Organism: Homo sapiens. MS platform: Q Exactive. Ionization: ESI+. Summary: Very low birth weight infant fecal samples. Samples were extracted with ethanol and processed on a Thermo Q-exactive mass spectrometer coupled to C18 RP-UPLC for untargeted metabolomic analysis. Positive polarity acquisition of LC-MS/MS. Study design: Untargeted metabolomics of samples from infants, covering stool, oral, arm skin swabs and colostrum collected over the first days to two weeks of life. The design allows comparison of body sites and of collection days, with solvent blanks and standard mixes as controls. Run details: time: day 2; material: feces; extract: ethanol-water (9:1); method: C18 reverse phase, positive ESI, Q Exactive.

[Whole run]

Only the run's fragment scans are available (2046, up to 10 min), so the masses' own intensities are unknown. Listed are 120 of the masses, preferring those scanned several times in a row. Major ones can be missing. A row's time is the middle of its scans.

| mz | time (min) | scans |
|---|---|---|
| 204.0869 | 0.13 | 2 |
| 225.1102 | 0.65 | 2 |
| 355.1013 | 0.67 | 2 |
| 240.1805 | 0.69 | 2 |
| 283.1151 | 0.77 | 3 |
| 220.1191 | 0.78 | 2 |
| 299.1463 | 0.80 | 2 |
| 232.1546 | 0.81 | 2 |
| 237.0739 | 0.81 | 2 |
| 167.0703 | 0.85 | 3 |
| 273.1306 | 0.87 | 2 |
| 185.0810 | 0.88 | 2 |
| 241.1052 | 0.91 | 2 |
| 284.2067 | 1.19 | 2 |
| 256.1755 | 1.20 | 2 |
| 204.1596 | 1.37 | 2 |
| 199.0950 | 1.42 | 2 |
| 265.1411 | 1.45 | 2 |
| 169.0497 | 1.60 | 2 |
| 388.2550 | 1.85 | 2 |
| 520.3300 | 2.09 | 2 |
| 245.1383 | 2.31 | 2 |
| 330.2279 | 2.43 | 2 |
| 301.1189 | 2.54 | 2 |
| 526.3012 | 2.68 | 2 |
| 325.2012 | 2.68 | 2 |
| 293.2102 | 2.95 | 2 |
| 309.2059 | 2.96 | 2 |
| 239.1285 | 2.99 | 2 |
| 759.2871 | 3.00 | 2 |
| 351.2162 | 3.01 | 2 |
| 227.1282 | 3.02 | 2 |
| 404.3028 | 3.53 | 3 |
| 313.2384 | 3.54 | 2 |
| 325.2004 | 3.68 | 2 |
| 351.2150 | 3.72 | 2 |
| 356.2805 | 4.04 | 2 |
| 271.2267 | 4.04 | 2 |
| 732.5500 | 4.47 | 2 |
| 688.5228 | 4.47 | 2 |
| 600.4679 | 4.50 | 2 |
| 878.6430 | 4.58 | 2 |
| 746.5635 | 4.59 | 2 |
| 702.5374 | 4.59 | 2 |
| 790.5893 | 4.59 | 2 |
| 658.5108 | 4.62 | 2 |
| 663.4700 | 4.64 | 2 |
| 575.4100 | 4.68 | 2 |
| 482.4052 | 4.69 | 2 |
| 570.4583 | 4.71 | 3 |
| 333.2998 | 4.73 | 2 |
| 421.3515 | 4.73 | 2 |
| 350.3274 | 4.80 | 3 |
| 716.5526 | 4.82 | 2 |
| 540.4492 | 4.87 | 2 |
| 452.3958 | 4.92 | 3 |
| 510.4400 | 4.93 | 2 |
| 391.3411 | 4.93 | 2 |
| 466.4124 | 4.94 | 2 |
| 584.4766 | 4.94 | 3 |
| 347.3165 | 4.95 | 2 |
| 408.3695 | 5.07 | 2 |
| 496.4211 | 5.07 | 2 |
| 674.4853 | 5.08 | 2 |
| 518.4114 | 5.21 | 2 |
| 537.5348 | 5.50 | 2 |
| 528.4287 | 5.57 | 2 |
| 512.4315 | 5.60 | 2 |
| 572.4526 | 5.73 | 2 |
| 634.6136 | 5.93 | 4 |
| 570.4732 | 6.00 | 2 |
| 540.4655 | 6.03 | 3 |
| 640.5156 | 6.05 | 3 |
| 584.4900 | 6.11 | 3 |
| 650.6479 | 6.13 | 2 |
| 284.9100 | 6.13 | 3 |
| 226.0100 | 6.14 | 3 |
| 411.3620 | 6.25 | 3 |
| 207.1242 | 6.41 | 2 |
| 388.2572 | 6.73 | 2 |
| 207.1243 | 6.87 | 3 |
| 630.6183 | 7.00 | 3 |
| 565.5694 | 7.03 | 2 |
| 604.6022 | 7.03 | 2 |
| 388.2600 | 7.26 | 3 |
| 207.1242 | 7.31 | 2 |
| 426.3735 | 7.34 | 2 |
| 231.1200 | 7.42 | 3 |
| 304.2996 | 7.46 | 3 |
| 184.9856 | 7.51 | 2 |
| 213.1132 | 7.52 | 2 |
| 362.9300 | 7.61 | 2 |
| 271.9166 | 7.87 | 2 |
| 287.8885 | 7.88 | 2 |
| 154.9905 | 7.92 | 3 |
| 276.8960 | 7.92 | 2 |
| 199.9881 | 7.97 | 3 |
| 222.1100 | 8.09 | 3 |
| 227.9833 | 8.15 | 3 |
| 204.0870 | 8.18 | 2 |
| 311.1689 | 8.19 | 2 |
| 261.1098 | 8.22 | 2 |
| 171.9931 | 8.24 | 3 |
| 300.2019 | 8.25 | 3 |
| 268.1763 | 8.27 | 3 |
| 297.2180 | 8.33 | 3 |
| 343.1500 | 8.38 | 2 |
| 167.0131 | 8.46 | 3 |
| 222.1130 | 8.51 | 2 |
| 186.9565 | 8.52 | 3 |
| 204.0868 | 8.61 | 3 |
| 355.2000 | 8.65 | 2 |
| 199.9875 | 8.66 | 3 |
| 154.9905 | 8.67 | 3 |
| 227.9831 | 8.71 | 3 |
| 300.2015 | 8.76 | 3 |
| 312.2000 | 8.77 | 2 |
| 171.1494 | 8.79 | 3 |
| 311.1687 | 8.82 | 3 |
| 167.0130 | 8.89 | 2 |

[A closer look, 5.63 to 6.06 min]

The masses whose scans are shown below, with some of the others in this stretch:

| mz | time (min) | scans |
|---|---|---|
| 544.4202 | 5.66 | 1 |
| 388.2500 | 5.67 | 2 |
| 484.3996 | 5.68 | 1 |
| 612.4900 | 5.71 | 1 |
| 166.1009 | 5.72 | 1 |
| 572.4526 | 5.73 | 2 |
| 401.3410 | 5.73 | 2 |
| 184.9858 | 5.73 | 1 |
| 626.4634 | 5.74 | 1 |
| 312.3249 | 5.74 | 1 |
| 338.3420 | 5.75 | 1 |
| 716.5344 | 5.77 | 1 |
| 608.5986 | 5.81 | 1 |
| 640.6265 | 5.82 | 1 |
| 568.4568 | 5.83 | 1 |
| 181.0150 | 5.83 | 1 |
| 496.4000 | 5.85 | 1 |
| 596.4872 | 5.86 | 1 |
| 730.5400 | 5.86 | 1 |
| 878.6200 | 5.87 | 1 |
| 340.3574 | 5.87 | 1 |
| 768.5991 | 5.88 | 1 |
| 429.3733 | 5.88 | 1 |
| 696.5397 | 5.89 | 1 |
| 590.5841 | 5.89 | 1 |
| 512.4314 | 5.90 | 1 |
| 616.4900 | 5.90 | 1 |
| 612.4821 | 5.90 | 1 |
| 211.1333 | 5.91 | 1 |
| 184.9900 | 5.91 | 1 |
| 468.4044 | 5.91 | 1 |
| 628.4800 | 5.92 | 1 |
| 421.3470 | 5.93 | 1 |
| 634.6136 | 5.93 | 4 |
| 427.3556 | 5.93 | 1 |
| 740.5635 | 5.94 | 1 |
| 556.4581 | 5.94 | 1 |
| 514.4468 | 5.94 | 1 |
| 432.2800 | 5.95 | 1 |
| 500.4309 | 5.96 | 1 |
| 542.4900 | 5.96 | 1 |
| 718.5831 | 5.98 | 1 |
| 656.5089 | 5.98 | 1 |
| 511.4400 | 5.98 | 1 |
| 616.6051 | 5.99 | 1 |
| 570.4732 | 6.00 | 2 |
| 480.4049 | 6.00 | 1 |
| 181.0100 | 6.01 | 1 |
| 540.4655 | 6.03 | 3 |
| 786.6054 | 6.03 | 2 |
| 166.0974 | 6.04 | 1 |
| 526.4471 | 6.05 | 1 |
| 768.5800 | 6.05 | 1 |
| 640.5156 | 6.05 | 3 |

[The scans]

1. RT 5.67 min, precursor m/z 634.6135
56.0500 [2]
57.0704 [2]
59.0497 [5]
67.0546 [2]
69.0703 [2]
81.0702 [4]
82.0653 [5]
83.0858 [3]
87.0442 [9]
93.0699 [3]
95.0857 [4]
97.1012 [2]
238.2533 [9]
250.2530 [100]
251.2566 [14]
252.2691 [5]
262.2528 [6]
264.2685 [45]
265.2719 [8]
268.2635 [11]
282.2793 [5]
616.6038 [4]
Lipid: Cer 41:2;O2 (C41H79NO3, [M+H]+). Sum composition; the individual chains are not resolved.
Fragment ions: 282.2793: C18H36NO+; 268.2635: C17H34NO+; 264.2685: C18H34N+; 262.2528: C18H32N+; 252.2691: C17H34N+; 250.2530: C17H32N+; 238.2533: C16H32N+; 87.0442: C4H7O2+; 82.0653: C5H8N+; 59.0497: C3H7O+

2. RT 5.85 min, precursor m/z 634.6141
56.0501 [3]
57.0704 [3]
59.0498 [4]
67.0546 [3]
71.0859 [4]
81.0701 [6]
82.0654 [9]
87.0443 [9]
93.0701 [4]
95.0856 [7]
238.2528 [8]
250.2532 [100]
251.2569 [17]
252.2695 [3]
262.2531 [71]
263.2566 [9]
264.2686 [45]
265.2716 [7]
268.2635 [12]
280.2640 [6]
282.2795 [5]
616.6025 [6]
Lipid: Cer 41:2;O2 (C41H79NO3, [M+H]+). Sum composition; the individual chains are not resolved.
Fragment ions: 616.6025: C41H78NO2+ (H2O lost); 282.2795: C18H36NO+; 280.2640: C18H34NO+; 268.2635: C17H34NO+; 264.2686: C18H34N+; 262.2531: C18H32N+; 250.2532: C17H32N+; 238.2528: C16H32N+; 95.0856: C7H11+; 93.0701: C7H9+; 87.0443: C4H7O2+; 82.0654: C5H8N+; 81.0701: C6H9+

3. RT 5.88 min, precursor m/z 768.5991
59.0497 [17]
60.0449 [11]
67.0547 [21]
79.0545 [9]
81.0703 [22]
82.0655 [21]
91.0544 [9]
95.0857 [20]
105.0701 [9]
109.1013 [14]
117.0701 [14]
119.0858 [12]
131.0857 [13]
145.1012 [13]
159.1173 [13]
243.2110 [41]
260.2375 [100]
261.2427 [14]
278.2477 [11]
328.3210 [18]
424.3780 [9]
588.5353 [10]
A weak lead: HexCer 38:3;O3, C44H81NO9, [M+H]+.
Fragment ions: 588.5353: C38H70NO3+; 424.3780: C26H50NO3+; 328.3210: C20H42NO2+; 278.2477: C18H32NO+; 260.2375: C18H30N+; 243.2110: C18H27+; 159.1173: C12H15+; 145.1012: C11H13+; 131.0857: C10H11+; 119.0858: C9H11+; 117.0701: C9H9+; 109.1013: C8H13+; 105.0701: C8H9+; 95.0857: C7H11+; 91.0544: C7H7+; 82.0655: C5H8N+; 81.0703: C6H9+; 79.0545: C6H7+; 67.0547: C5H7+; 60.0449: C2H6NO+; 59.0497: C3H7O+

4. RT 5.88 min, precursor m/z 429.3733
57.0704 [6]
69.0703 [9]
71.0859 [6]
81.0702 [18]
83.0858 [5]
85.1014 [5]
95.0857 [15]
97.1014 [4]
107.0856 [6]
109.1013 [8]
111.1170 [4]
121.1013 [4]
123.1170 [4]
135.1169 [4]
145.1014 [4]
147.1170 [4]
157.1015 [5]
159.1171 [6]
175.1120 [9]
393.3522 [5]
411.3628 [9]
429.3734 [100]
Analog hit: cholestan-6-oxo-3,5-diol (LMST01010126) | CC(C)CCCC(C)C1CCC2C3CC(=O)C4(O)CC(O)CCC4(C)C3CCC12C | [M+H-H2O]+ | delta +28.0313 | +C2H4. Ion formula C29H49O2+.
Fragment ions: 429.3734: C29H49O2+ precursor; 411.3628: C29H47O+ (H2O lost); 393.3522: C29H45+ (2 H2O lost); 175.1120: C12H15O+; 159.1171: C12H15+; 157.1015: C12H13+; 147.1170: C11H15+; 145.1014: C11H13+; 135.1169: C10H15+; 123.1170: C9H15+; 121.1013: C9H13+; 111.1170: C8H15+; 109.1013: C8H13+; 107.0856: C8H11+; 97.1014: C7H13+; 95.0857: C7H11+; 85.1014: C6H13+; 83.0858: C6H11+; 81.0702: C6H9+; 71.0859: C5H11+; 69.0703: C5H9+; 57.0704: C4H9+

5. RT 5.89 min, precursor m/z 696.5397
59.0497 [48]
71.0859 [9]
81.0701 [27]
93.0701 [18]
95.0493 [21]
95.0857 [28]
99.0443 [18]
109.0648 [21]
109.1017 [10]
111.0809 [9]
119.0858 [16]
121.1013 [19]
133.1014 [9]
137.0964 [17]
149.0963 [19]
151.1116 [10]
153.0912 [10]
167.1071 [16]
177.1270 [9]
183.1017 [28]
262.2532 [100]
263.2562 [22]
Ion C40H74NO8+, likely [M+H]+ of C40H73NO8; structure open. Likely class: Sphingolipids.
Fragment ions: 262.2532: C18H32N+; 183.1017: C10H15O3+; 177.1270: C12H17O+; 167.1071: C10H15O2+; 153.0912: C9H13O2+; 151.1116: C10H15O+; 149.0963: C10H13O+; 137.0964: C9H13O+; 133.1014: C10H13+; 121.1013: C9H13+; 119.0858: C9H11+; 111.0809: C7H11O+; 109.1017: C8H13+; 109.0648: C7H9O+; 99.0443: C5H7O2+; 95.0857: C7H11+; 95.0493: C6H7O+; 93.0701: C7H9+; 81.0701: C6H9+; 71.0859: C5H11+; 59.0497: C3H7O+

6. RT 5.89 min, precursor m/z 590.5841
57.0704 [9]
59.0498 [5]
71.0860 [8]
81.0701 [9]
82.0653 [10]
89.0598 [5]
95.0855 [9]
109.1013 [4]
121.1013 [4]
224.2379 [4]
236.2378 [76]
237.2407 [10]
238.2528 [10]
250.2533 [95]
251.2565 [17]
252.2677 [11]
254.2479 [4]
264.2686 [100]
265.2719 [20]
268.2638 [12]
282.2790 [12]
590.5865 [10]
Lipid: Cer 39:1;O2 (C39H77NO3, [M+H-H2O]+). Only the total of carbons and double bonds is known.
Fragment ions: 590.5865: C39H76NO2+ precursor; 282.2790: C18H36NO+; 268.2638: C17H34NO+; 264.2686: C18H34N+; 254.2479: C16H32NO+; 252.2677: C17H34N+; 250.2533: C17H32N+; 238.2528: C16H32N+; 236.2378: C16H30N+; 224.2379: C15H30N+; 95.0855: C7H11+; 82.0653: C5H8N+; 81.0701: C6H9+; 71.0860: C5H11+; 59.0498: C3H7O+; 57.0704: C4H9+

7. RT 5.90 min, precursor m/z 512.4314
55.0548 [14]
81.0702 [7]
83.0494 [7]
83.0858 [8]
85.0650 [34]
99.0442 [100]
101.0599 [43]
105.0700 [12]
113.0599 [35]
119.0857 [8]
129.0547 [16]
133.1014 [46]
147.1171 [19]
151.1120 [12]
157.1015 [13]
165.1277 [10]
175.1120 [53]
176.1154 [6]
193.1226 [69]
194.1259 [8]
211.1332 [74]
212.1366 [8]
Ion C30H58NO5+, likely [M+NH4]+ of C30H54O5; structure open.
Fragment ions: 211.1332: C12H19O3+; 193.1226: C12H17O2+; 175.1120: C12H15O+; 165.1277: C11H17O+; 157.1015: C12H13+; 151.1120: C10H15O+; 147.1171: C11H15+; 133.1014: C10H13+; 129.0547: C6H9O3+; 119.0857: C9H11+; 113.0599: C6H9O2+; 105.0700: C8H9+; 101.0599: C5H9O2+; 99.0442: C5H7O2+; 85.0650: C5H9O+; 83.0858: C6H11+; 83.0494: C5H7O+; 81.0702: C6H9+; 55.0548: C4H7+

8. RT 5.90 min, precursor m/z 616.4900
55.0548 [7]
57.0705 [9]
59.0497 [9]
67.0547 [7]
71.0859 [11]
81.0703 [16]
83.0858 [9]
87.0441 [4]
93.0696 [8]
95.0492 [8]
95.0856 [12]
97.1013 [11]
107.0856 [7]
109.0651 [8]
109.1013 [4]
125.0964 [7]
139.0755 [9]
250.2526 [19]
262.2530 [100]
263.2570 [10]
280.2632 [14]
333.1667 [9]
Best ion formula, uncertain: C38H66NO5+. This scan alone may not settle the call.
Fragment ions: 280.2632: C18H34NO+; 262.2530: C18H32N+; 250.2526: C17H32N+; 139.0755: C8H11O2+; 125.0964: C8H13O+; 109.1013: C8H13+; 109.0651: C7H9O+; 107.0856: C8H11+; 97.1013: C7H13+; 95.0856: C7H11+; 95.0492: C6H7O+; 93.0696: C7H9+; 87.0441: C4H7O2+; 83.0858: C6H11+; 81.0703: C6H9+; 71.0859: C5H11+; 67.0547: C5H7+; 59.0497: C3H7O+; 57.0705: C4H9+; 55.0548: C4H7+

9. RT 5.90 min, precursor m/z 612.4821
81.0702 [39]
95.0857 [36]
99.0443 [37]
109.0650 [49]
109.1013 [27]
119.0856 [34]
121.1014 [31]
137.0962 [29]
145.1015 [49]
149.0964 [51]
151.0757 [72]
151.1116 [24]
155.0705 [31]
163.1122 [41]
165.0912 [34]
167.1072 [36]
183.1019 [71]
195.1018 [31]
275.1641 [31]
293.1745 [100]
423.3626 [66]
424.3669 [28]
Ion C35H66NO7+, likely [M+NH4]+ of C35H62O7; structure open. This scan alone may not settle the call.
Fragment ions: 293.1745: C17H25O4+; 275.1641: C17H23O3+; 195.1018: C11H15O3+; 183.1019: C10H15O3+; 167.1072: C10H15O2+; 165.0912: C10H13O2+; 163.1122: C11H15O+; 155.0705: C8H11O3+; 151.1116: C10H15O+; 151.0757: C9H11O2+; 149.0964: C10H13O+; 145.1015: C11H13+; 137.0962: C9H13O+; 121.1014: C9H13+; 119.0856: C9H11+; 109.1013: C8H13+; 109.0650: C7H9O+; 99.0443: C5H7O2+; 95.0857: C7H11+; 81.0702: C6H9+

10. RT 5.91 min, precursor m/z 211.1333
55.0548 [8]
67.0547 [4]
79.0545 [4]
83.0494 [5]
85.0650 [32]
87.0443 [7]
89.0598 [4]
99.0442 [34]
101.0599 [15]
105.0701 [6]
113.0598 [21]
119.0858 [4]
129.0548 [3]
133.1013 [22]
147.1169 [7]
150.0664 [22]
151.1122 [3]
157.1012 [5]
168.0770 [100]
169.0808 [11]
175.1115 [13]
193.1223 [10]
Ion C12H19O3+, likely [M+H]+ of C12H18O3; structure open.
Fragment ions: 193.1223: C12H17O2+ (H2O lost); 175.1115: C12H15O+ (2 H2O lost); 157.1012: C12H13+ (3 H2O lost); 147.1169: C11H15+ (CH2O2 + H2O lost); 133.1013: C10H13+ (C2H6O3 lost); 119.0858: C9H11+ (C3H8O3 lost); 113.0598: C6H9O2+ (C6H10O lost); 105.0701: C8H9+; 101.0599: C5H9O2+; 99.0442: C5H7O2+; 87.0443: C4H7O2+; 85.0650: C5H9O+; 83.0494: C5H7O+; 67.0547: C5H7+; 55.0548: C4H7+

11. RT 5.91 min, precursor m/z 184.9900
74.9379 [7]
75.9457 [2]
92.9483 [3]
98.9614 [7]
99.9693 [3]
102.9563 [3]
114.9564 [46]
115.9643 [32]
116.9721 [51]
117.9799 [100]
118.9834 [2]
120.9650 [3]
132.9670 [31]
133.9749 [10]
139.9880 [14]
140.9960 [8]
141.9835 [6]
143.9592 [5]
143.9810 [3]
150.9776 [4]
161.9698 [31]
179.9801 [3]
Reads as inorganic or metal-containing ion.

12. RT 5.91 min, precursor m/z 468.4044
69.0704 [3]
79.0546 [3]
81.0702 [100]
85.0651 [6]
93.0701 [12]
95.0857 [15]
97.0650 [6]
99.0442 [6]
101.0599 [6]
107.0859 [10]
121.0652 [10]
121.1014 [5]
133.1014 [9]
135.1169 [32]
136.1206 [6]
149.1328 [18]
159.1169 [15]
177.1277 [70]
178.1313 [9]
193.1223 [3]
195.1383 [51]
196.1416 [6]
Ion C28H54NO4+, likely [M+NH4]+ of C28H50O4; structure open.
Fragment ions: 195.1383: C12H19O2+; 177.1277: C12H17O+; 159.1169: C12H15+; 149.1328: C11H17+; 135.1169: C10H15+; 133.1014: C10H13+; 121.1014: C9H13+; 121.0652: C8H9O+; 107.0859: C8H11+; 101.0599: C5H9O2+; 99.0442: C5H7O2+; 97.0650: C6H9O+; 95.0857: C7H11+; 93.0701: C7H9+; 85.0651: C5H9O+; 81.0702: C6H9+

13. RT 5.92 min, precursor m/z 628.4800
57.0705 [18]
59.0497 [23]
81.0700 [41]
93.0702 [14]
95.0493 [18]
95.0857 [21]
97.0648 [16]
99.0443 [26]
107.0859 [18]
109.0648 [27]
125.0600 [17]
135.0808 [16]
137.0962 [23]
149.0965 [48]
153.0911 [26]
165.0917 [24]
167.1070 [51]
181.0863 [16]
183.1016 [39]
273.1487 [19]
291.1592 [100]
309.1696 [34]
Best ion formula, uncertain: C35H66NO8+.
Fragment ions: 309.1696: C17H25O5+; 291.1592: C17H23O4+; 273.1487: C17H21O3+; 183.1016: C10H15O3+; 181.0863: C10H13O3+; 167.1070: C10H15O2+; 165.0917: C10H13O2+; 153.0911: C9H13O2+; 149.0965: C10H13O+; 137.0962: C9H13O+; 135.0808: C9H11O+; 125.0600: C7H9O2+; 109.0648: C7H9O+; 107.0859: C8H11+; 99.0443: C5H7O2+; 97.0648: C6H9O+; 95.0857: C7H11+; 95.0493: C6H7O+; 93.0702: C7H9+; 81.0700: C6H9+; 59.0497: C3H7O+; 57.0705: C4H9+

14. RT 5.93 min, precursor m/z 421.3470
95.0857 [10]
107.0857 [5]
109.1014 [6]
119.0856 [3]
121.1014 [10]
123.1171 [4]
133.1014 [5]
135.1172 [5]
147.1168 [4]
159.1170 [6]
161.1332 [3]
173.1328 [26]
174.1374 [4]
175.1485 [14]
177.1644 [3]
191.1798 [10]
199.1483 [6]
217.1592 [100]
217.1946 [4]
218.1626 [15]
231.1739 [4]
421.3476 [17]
Ion formula C30H45O+; adduct and structure open.
Fragment ions: 421.3476: C30H45O+ precursor; 217.1592: C15H21O+; 199.1483: C15H19+; 191.1798: C14H23+; 175.1485: C13H19+; 173.1328: C13H17+; 159.1170: C12H15+; 147.1168: C11H15+; 135.1172: C10H15+; 133.1014: C10H13+; 121.1014: C9H13+; 109.1014: C8H13+; 107.0857: C8H11+; 95.0857: C7H11+

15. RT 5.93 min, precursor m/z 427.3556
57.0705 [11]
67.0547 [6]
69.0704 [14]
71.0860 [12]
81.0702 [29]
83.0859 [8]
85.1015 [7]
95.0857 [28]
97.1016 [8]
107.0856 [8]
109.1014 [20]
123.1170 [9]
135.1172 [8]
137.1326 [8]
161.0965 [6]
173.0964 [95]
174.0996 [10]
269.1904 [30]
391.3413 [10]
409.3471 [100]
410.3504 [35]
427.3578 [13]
Ion C29H47O2+, likely [M+H]+ of C29H46O2; structure open. Likely class: Steroids and steroid derivatives.
Fragment ions: 427.3578: C29H47O2+ precursor; 409.3471: C29H45O+ (H2O lost); 269.1904: C19H25O+; 173.0964: C12H13O+; 161.0965: C11H13O+; 137.1326: C10H17+; 135.1172: C10H15+; 123.1170: C9H15+; 109.1014: C8H13+; 107.0856: C8H11+; 97.1016: C7H13+; 95.0857: C7H11+; 85.1015: C6H13+; 83.0859: C6H11+; 81.0702: C6H9+; 71.0860: C5H11+; 69.0704: C5H9+; 67.0547: C5H7+; 57.0705: C4H9+

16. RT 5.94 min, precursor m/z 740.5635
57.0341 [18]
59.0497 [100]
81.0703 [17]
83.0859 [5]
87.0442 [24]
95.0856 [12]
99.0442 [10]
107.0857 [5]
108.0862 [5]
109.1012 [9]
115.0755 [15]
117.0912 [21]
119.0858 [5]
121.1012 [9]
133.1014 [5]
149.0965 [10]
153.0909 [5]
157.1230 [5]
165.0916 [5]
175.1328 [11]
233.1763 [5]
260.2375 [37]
A weak lead: HexCer 36:3;O3, C42H77NO9, [M+H]+. This scan alone may not settle the call.
Fragment ions: 260.2375: C18H30N+; 233.1763: C12H25O4+; 175.1328: C9H19O3+; 165.0916: C10H13O2+; 157.1230: C9H17O2+; 153.0909: C9H13O2+; 149.0965: C10H13O+; 133.1014: C10H13+; 121.1012: C9H13+; 119.0858: C9H11+; 117.0912: C6H13O2+; 115.0755: C6H11O2+; 109.1012: C8H13+; 107.0857: C8H11+; 99.0442: C5H7O2+; 95.0856: C7H11+; 87.0442: C4H7O2+; 83.0859: C6H11+; 81.0703: C6H9+; 59.0497: C3H7O+; 57.0341: C3H5O+

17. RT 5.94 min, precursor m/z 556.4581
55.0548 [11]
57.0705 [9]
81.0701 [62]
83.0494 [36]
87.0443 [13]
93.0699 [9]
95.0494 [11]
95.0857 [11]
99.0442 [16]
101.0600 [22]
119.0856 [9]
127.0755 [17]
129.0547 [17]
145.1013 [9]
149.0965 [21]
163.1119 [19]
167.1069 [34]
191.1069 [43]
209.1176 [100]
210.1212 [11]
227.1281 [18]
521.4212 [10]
Ion C32H62NO6+, likely [M+NH4]+ of C32H58O6; structure open.
Fragment ions: 521.4212: C32H57O5+ (H2O + NH3 lost); 227.1281: C12H19O4+; 209.1176: C12H17O3+; 191.1069: C12H15O2+; 167.1069: C10H15O2+; 163.1119: C11H15O+; 149.0965: C10H13O+; 145.1013: C11H13+; 129.0547: C6H9O3+; 127.0755: C7H11O2+; 119.0856: C9H11+; 101.0600: C5H9O2+; 99.0442: C5H7O2+; 95.0857: C7H11+; 95.0494: C6H7O+; 93.0699: C7H9+; 87.0443: C4H7O2+; 83.0494: C5H7O+; 81.0701: C6H9+; 57.0705: C4H9+; 55.0548: C4H7+

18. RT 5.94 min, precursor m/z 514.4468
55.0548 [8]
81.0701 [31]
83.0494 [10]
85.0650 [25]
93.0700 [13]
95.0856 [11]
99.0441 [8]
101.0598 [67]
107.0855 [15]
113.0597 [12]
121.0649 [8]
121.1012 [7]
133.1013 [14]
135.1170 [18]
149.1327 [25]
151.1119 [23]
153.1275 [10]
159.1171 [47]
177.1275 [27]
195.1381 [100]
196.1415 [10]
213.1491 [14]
Tentative formulas, best first: C30H60NO5+, score 0.74. If C30H60NO5+: fragment formulas: 213.1491 C12H21O3+, 195.1381 C12H19O2+, 177.1275 C12H17O+, 159.1171 C12H15+, 153.1275 C10H17O+, 151.1119 C10H15O+, 149.1327 C11H17+, 135.1170 C10H15+, 133.1013 C10H13+, 121.1012 C9H13+, 121.0649 C8H9O+, 113.0597 C6H9O2+, 107.0855 C8H11+, 101.0598 C5H9O2+, 99.0441 C5H7O2+, 95.0856 C7H11+, 93.0700 C7H9+, 85.0650 C5H9O+, 83.0494 C5H7O+, 81.0701 C6H9+, 55.0548 C4H7+.

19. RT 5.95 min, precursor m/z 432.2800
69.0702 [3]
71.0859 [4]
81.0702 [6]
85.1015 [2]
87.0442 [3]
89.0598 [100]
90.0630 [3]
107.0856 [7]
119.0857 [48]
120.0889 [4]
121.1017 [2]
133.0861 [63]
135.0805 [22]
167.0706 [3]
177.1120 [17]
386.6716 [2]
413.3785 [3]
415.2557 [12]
Nonaethylene glycol, OCCOCCOCCOCCOCCOCCOCCOCCOCCO; C18H38O10, [M+NH4]+. No standard was run. Likely class: Organooxygen compounds.
Ranked candidates for C18H38O10 [M+NH4]+: Nonaethylene glycol, OCCOCCOCCOCCOCCOCCOCCOCCOCCO: 0.90; not listed: 0.10
Fragment ions: 415.2557: C18H39O10+ (NH3 lost); 177.1120: C8H17O4+ (piece *CCOCCOCCOCCO); 135.0805: C9H11O+; 133.0861: C6H13O3+ (piece *CCOCCOCCO); 119.0857: C9H11+; 107.0856: C8H11+; 89.0598: C4H9O2+ (piece *CCOCCO); 81.0702: C6H9+

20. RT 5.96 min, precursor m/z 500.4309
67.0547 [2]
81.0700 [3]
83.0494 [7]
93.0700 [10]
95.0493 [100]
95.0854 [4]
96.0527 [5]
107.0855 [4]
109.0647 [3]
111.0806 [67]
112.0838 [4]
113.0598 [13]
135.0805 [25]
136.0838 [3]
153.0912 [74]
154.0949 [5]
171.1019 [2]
Tentative formulas, best first: C29H58NO5+, score 0.66. If C29H58NO5+: assigned ions: 153.0912 C9H13O2+, 135.0805 C9H11O+, 113.0598 C6H9O2+, 111.0806 C7H11O+, 95.0493 C6H7O+, 93.0700 C7H9+, 83.0494 C5H7O+.

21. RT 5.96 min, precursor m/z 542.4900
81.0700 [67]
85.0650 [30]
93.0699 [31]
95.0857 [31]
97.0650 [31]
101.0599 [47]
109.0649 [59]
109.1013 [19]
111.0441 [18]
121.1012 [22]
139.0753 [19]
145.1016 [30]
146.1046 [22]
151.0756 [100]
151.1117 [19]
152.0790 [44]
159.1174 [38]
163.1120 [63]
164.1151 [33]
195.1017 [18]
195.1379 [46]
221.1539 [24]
Best ion formula, uncertain: C34H65NNaO2+. Another ion of the same compound would help confirm this.
Fragment ions: 221.1539: C14H21O2+; 195.1379: C12H19O2+; 163.1120: C11H15O+; 159.1174: C12H15+; 151.1117: C10H15O+; 151.0756: C9H11O2+; 145.1016: C11H13+; 139.0753: C8H11O2+; 121.1012: C9H13+; 111.0441: C6H7O2+; 109.1013: C8H13+; 109.0649: C7H9O+; 101.0599: C5H9O2+; 97.0650: C6H9O+; 95.0857: C7H11+; 93.0699: C7H9+; 85.0650: C5H9O+; 81.0700: C6H9+

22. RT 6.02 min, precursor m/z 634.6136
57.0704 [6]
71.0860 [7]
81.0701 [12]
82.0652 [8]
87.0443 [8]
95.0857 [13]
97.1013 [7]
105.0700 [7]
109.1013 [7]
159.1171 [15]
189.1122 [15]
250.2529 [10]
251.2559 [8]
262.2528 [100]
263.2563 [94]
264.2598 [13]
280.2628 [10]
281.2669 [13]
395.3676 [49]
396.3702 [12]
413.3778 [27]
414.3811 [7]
Probably Cer 41:2;O2, C41H79NO3, as [M+H]+. Much of the strong signal is not assigned to this ion.

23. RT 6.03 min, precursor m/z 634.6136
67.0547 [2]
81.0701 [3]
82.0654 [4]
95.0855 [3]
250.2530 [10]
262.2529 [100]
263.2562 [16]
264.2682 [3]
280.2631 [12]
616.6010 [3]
Ion C41H80NO3+, likely [M+H]+ of C41H79NO3; structure open. Likely class: Fatty Acyls.
Fragment ions: 280.2631: C18H34NO+; 262.2529: C18H32N+; 250.2530: C17H32N+; 82.0654: C5H8N+

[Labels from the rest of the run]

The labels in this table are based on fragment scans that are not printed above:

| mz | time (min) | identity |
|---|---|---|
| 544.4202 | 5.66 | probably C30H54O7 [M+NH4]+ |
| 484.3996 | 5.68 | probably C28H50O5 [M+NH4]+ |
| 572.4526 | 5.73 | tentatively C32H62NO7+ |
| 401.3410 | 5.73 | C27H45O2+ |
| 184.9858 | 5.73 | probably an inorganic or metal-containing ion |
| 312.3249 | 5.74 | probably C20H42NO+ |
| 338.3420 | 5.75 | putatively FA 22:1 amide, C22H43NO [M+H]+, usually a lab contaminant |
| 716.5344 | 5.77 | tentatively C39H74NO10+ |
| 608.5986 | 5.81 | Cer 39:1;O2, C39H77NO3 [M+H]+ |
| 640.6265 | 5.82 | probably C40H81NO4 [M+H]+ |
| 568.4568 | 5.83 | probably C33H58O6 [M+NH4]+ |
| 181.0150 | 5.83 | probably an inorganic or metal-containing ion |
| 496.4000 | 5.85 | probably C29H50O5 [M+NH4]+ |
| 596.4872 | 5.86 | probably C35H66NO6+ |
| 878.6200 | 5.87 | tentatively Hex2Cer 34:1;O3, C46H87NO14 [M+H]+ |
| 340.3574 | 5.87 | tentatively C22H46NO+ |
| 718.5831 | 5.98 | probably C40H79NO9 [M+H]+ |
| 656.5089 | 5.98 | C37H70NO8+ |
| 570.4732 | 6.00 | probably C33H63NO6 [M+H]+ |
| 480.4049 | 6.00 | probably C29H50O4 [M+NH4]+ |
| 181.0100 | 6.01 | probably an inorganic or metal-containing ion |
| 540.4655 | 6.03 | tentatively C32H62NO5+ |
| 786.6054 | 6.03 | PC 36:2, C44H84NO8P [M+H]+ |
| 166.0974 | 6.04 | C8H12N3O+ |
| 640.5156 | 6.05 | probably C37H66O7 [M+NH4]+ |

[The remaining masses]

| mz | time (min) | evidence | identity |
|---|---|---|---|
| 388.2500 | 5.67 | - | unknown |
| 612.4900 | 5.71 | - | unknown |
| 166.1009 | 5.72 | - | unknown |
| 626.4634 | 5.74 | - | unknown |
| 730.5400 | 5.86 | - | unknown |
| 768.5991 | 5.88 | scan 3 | tentatively HexCer 38:3;O3, C44H81NO9 [M+H]+ |
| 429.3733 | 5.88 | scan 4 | C29H49O2+ |
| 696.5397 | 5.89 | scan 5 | probably C40H73NO8 [M+H]+ |
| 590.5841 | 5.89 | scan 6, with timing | probably [M+H-H2O]+ of the molecule that gives 608.5986 (Cer 39:1;O2) |
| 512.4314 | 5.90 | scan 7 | probably C30H54O5 [M+NH4]+, in a PEG-type series, so probably a contaminant |
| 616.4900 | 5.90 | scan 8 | tentatively C38H66NO5+ |
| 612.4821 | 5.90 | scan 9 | probably C35H62O7 [M+NH4]+ |
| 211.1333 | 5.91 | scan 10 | probably C12H18O3 [M+H]+ |
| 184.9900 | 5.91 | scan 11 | probably an inorganic or metal-containing ion |
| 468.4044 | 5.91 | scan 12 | probably C28H50O4 [M+NH4]+, in a PEG-type series, so probably a contaminant |
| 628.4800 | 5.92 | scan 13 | tentatively C35H66NO8+ |
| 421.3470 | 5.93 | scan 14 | C30H45O+ |
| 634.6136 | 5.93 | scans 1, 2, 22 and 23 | Cer 41:2;O2, C41H79NO3 [M+H]+ |
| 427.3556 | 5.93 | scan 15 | probably C29H46O2 [M+H]+ |
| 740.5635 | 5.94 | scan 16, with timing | tentatively HexCer 36:3;O3, C42H77NO9 [M+H]+, though it may just be [M+Na]+ of the molecule that gives 718.5831 (C40H79NO9) |
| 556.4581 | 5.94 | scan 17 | probably C32H58O6 [M+NH4]+, in a PEG-type series, so probably a contaminant |
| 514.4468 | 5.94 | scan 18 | unknown |
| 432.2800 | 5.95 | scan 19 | Nonaethylene glycol, C18H38O10 [M+NH4]+, usually a lab contaminant |
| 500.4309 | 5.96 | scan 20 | unknown |
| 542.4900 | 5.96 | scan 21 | tentatively C34H65NNaO2+ |
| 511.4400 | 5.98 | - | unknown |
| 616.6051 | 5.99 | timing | probably [M+H-H2O]+ of the molecule that gives 634.6136 (Cer 41:2;O2) |
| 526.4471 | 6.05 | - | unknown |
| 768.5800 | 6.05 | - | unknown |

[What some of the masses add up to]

- At 5.81 min, 2 masses probably come from one molecule, Cer 39:1;O2 (C39H77NO3): 608.5986 [M+H]+ and 590.5841 [M+H-H2O]+.
- At 5.93 min, 2 masses probably come from one molecule, Cer 41:2;O2 (C41H79NO3): 634.6136 [M+H]+ and 616.6051 [M+H-H2O]+.